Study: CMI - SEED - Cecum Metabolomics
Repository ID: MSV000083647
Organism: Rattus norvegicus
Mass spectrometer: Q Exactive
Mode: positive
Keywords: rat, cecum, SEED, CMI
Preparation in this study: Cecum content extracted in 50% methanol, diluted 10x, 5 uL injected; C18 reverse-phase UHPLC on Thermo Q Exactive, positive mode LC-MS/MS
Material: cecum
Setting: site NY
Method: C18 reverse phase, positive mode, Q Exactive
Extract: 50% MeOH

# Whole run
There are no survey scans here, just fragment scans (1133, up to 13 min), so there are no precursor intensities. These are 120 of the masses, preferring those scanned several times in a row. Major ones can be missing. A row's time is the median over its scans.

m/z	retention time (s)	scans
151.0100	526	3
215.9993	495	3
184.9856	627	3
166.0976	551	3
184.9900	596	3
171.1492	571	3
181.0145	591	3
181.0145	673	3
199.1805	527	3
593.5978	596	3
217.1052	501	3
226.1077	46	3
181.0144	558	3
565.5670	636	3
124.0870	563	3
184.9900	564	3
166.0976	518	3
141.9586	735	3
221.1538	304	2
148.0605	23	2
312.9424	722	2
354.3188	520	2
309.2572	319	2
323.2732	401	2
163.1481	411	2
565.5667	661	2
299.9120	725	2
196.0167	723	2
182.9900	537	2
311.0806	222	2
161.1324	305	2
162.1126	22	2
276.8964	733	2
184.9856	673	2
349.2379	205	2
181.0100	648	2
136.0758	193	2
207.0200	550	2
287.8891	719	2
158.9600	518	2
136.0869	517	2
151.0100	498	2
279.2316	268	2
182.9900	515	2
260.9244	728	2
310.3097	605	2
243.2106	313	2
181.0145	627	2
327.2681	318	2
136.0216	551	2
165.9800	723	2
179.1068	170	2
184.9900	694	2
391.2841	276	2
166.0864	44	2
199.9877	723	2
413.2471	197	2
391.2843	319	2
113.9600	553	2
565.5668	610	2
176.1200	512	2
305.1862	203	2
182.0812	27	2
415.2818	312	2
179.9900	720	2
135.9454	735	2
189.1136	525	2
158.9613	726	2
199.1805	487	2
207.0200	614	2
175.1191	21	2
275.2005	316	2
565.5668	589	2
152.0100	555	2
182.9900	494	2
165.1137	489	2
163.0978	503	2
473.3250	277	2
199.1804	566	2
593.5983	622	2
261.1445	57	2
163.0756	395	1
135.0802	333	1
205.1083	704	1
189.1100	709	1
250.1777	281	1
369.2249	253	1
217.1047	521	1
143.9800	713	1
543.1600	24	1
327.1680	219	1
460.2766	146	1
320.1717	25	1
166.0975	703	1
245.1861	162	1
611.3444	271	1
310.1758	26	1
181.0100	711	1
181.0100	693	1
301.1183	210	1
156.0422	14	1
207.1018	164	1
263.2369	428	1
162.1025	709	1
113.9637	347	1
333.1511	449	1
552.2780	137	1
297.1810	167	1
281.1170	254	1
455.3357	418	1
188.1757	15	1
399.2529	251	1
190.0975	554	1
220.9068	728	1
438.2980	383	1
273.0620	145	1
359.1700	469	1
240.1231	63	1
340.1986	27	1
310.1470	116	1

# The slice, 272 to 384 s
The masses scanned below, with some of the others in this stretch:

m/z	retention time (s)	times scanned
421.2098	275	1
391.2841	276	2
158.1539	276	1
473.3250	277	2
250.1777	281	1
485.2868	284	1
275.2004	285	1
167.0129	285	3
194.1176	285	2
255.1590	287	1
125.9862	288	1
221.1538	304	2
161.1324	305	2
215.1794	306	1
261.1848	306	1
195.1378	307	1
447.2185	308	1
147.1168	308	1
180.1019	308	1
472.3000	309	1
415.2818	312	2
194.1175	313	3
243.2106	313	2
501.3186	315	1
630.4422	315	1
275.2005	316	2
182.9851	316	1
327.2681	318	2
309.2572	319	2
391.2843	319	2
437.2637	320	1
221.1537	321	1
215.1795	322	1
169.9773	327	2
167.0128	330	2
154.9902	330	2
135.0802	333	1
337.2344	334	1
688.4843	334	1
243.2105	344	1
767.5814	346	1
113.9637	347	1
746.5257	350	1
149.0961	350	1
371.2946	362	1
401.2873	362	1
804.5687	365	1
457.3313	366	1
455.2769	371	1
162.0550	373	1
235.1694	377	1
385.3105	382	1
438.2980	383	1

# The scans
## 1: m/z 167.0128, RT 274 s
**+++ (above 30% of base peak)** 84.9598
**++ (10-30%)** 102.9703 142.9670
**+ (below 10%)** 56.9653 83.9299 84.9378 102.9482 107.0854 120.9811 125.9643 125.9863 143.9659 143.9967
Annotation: Reads as inorganic or metal-containing ion.

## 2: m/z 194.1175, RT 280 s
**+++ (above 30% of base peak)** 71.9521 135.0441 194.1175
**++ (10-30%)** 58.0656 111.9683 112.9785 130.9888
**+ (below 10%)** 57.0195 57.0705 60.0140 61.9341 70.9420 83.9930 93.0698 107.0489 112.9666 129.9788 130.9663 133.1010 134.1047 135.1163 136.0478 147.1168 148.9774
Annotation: C11H16NO2+; most likely C11H16NO2 as [M]+. No structure assigned.
Chance of each structure for C11H16NO2 [M]+:
  (4-carboxyphenyl)methyl-trimethylazanium, C[N+](C)(C)Cc1ccc(C(=O)O)cc1 0.48
  (3-carboxyphenyl)methyl-trimethylazanium, C[N+](C)(C)Cc1cccc(C(=O)O)c1 0.03
  none of these 0.49
Peak assignments:
  194.1175 C11H16NO2+ (precursor)
  135.0441 C8H7O2+
  133.1010 C10H13+
  58.0656 C3H8N+

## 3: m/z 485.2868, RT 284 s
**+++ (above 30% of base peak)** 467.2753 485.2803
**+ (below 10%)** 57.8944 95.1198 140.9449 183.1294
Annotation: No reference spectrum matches. Tentative formulas, best first: C22H46O9P+, score 0.77. If right, neutral C22H45O9P, [M+H]+. Losses from the precursor: H2O to 467.2753.

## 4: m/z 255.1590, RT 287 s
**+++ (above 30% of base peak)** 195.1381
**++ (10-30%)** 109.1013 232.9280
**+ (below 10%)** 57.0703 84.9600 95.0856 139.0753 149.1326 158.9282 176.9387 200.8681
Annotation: C14H23O4+; most likely C14H22O4 as [M+H]+. No structure assigned.
Peak assignments:
  195.1381 C12H19O2+
  149.1326 C11H17+
  139.0753 C8H11O2+
  109.1013 C8H13+
  95.0856 C7H11+
  57.0703 C4H9+

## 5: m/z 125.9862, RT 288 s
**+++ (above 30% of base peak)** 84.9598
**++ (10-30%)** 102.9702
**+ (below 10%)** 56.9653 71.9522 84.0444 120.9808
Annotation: Probably not a sample metabolite as such: calcium adduct ion, CaC3H4NO2+.

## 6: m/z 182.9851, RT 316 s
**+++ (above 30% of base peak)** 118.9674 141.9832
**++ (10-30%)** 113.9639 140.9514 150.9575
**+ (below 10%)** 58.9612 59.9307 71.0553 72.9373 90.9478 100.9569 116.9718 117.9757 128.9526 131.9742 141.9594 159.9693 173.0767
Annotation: Reads as inorganic or metal-containing ion.

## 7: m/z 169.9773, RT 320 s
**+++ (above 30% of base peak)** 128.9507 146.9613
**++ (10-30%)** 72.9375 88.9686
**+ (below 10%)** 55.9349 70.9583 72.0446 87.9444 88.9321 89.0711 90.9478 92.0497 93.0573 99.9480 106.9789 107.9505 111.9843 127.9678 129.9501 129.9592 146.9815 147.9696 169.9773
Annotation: Reads as inorganic or metal-containing ion.

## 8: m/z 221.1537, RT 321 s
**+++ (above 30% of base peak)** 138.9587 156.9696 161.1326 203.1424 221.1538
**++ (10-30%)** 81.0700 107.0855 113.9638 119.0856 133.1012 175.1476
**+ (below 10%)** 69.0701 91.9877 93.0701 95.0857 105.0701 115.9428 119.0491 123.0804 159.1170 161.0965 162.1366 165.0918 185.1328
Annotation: C14H21O2+; most likely C14H20O2 as [M+H]+. No structure assigned.
Chance of each structure for C14H20O2 [M+H]+:
  C=C1CCCC2(C)CC3OC(=O)CC3CC12 0.10
  none of these 0.90
Peak assignments:
  221.1538 C14H21O2+ (precursor)
  203.1424 C14H19O+
  185.1328 C14H17+
  175.1476 C13H19+
  165.0918 C10H13O2+
  161.1326 C12H17+
  161.0965 C11H13O+
  159.1170 C12H15+
  133.1012 C10H13+
  123.0804 C8H11O+
  119.0856 C9H11+
  119.0491 C8H7O+
  107.0855 C8H11+
  105.0701 C8H9+
  95.0857 C7H11+
  93.0701 C7H9+
  81.0700 C6H9+
  69.0701 C5H9+

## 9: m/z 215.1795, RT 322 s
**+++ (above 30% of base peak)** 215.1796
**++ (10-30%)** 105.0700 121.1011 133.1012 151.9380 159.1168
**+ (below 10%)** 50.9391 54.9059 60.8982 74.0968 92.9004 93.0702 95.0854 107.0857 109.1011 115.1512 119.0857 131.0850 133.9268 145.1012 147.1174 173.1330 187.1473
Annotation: Composition C16H23+; not identified further.
Peak assignments:
  215.1796 C16H23+ (precursor)
  187.1473 C14H19+
  173.1330 C13H17+
  159.1168 C12H15+
  147.1174 C11H15+
  145.1012 C11H13+
  133.1012 C10H13+
  131.0850 C10H11+
  121.1011 C9H13+
  119.0857 C9H11+
  109.1011 C8H13+
  107.0857 C8H11+
  105.0700 C8H9+
  95.0854 C7H11+
  93.0702 C7H9+

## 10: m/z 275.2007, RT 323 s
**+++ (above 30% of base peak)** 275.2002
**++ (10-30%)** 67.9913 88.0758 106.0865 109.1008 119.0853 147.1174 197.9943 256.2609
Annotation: Composition C18H27O2+; not identified further. A better scan would help confirm this.

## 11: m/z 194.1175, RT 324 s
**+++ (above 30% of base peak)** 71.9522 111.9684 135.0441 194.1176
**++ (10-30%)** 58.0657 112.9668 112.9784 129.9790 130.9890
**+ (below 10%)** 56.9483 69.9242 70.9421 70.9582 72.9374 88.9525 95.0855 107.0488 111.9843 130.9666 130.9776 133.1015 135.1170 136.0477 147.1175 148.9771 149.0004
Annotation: C11H16NO2+; most likely C11H16NO2 as [M]+. No structure assigned.

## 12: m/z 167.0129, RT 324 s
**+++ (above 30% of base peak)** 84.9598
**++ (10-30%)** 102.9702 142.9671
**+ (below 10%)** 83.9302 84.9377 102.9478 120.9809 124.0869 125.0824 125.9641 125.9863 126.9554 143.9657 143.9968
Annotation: Reads as inorganic or metal-containing ion.

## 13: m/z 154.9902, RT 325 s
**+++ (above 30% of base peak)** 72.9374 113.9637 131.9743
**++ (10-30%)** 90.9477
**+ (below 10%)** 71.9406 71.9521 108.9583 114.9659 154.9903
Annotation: Reads as inorganic or metal-containing ion.

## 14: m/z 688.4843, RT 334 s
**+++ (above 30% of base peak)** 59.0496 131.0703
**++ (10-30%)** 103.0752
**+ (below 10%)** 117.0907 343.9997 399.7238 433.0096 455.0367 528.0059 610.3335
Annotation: C33H70NO13+; most likely C33H66O13 as [M+NH4]+. No structure assigned. Class: Organooxygen compounds.
Chance of each structure for C33H66O13 [M+NH4]+:
  CC(O)COC(C)COC(C)COC(C)COC(C)COC(C)COC(C)COC(C)COC(C)COC(C)COC(C)C(=O)O (in silico) 0.10
  CC(O)COC(C)COC(C)COC(C)COC(C)COC(C)COC(C)COC(C)COC(C)COC(C)COCCC(=O)O 0.08
  none of these 0.82
Peak assignments:
  131.0703 C6H11O3+
  117.0907 C6H13O2+
  103.0752 C5H11O2+
  59.0496 C3H7O+

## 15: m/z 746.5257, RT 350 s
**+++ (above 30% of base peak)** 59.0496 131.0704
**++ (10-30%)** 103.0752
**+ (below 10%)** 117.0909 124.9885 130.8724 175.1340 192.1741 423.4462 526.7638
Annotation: C36H76NO14+; most likely C36H72O14 as [M+NH4]+. No structure assigned. Class: Organooxygen compounds.
Chance of each structure for C36H72O14 [M+NH4]+:
  CC(O)COC(C)COC(C)COC(C)COC(C)COC(C)COC(C)COC(C)COC(C)COC(C)COC(C)COCCC(=O)O 0.16
  none of these 0.84
Peak assignments:
  131.0704 C6H11O3+
  117.0909 C6H13O2+
  103.0752 C5H11O2+
  59.0496 C3H7O+

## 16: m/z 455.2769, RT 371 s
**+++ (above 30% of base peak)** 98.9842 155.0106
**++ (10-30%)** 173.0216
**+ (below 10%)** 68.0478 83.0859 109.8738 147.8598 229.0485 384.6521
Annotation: C21H44O8P+; most likely C21H43O8P as [M+H]+. No structure assigned. Class: Glycerophospholipids.
Peak assignments:
  173.0216 C3H10O6P+
  155.0106 C3H8O5P+
  98.9842 H4O4P+
  83.0859 C6H11+

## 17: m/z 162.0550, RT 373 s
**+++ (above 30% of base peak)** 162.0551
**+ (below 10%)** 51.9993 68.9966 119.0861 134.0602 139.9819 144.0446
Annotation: C9H8NO2+; most likely C9H7NO2 as [M+H]+. No structure assigned.
Chance of each structure for C9H7NO2 [M+H]+:
  1,5-dihydroquinoline-2,3-dione, O=C1C=C2CC=CC=C2NC1=O 0.16
  1,6-dihydroquinoline-4,7-dione, O=C1C=c2[nH]ccc(=O)c2=CC1 0.12
  Quinoline-4,8-diol, Oc1ccnc2c(O)cccc12 0.11
  none of these 0.61
Peak assignments:
  162.0551 C9H8NO2+ (precursor)
  144.0446 C9H6NO+
  134.0602 C8H8NO+
  68.9966 C3HO2+

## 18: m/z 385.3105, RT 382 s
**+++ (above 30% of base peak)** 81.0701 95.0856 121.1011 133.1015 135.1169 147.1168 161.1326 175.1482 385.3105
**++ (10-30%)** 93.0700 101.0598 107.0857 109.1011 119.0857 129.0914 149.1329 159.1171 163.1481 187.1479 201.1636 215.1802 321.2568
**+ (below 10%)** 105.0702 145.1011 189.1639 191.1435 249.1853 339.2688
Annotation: Composition C26H41O2+; not identified further. Class: Steroids and steroid derivatives.
Peak assignments:
  385.3105 C26H41O2+ (precursor)
  339.2688 C24H35O+
  321.2568 C24H33+
  249.1853 C16H25O2+
  215.1802 C16H23+
  201.1636 C15H21+
  191.1435 C13H19O+
  189.1639 C14H21+
  187.1479 C14H19+
  175.1482 C13H19+
  163.1481 C12H19+
  161.1326 C12H17+
  159.1171 C12H15+
  149.1329 C11H17+
  147.1168 C11H15+
  145.1011 C11H13+
  135.1169 C10H15+
  133.1015 C10H13+
  129.0914 C7H13O2+
  121.1011 C9H13+
  119.0857 C9H11+
  109.1011 C8H13+
  107.0857 C8H11+
  105.0702 C8H9+
  101.0598 C5H9O2+
  95.0856 C7H11+
  93.0700 C7H9+
  81.0701 C6H9+

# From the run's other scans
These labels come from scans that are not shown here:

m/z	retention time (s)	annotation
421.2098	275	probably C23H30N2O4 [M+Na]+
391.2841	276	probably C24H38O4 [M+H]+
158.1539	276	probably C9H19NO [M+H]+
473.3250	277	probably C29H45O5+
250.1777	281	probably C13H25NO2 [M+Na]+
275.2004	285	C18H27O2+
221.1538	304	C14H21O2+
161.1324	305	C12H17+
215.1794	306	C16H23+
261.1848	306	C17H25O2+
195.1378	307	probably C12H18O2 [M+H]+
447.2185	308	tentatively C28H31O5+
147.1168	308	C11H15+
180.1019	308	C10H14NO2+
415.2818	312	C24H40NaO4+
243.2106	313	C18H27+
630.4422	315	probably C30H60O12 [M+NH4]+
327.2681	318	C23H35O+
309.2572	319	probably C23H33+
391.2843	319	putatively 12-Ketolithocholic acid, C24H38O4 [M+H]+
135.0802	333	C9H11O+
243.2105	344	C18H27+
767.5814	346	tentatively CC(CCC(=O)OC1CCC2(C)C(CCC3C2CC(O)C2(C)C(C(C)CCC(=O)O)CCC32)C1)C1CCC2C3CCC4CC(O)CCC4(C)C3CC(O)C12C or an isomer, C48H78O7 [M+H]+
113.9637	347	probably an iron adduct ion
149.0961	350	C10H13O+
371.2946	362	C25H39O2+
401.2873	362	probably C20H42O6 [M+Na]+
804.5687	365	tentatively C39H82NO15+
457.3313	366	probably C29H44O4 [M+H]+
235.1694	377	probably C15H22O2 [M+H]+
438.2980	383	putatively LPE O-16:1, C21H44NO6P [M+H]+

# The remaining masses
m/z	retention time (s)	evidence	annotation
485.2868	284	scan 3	unassigned
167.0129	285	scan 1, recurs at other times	probably an inorganic or metal-containing ion (perhaps background, or a peak's tail)
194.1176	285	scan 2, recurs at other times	probably C11H16NO2 [M]+ (perhaps background, or a peak's tail)
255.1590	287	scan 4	probably C14H22O4 [M+H]+
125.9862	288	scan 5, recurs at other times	probably a calcium adduct ion (perhaps background, or a peak's tail)
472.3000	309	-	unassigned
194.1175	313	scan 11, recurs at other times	probably C11H16NO2 [M]+ (perhaps background, or a peak's tail)
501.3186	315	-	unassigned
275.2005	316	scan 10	probably C18H27O2+
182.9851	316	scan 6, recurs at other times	probably an inorganic or metal-containing ion (perhaps background, or a peak's tail)
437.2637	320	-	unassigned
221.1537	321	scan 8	probably C14H20O2 [M+H]+
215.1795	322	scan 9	C16H23+
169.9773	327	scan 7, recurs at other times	probably an inorganic or metal-containing ion (perhaps background, or a peak's tail)
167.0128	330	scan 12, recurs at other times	probably an inorganic or metal-containing ion (perhaps background, or a peak's tail)
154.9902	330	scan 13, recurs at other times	probably an inorganic or metal-containing ion (perhaps background, or a peak's tail)
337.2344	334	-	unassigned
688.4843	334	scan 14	probably C33H66O13 [M+NH4]+
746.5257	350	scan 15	probably C36H72O14 [M+NH4]+
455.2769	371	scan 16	probably C21H43O8P [M+H]+
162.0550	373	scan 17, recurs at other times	probably C9H7NO2 [M+H]+ (perhaps background, or a peak's tail)
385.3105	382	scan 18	C26H41O2+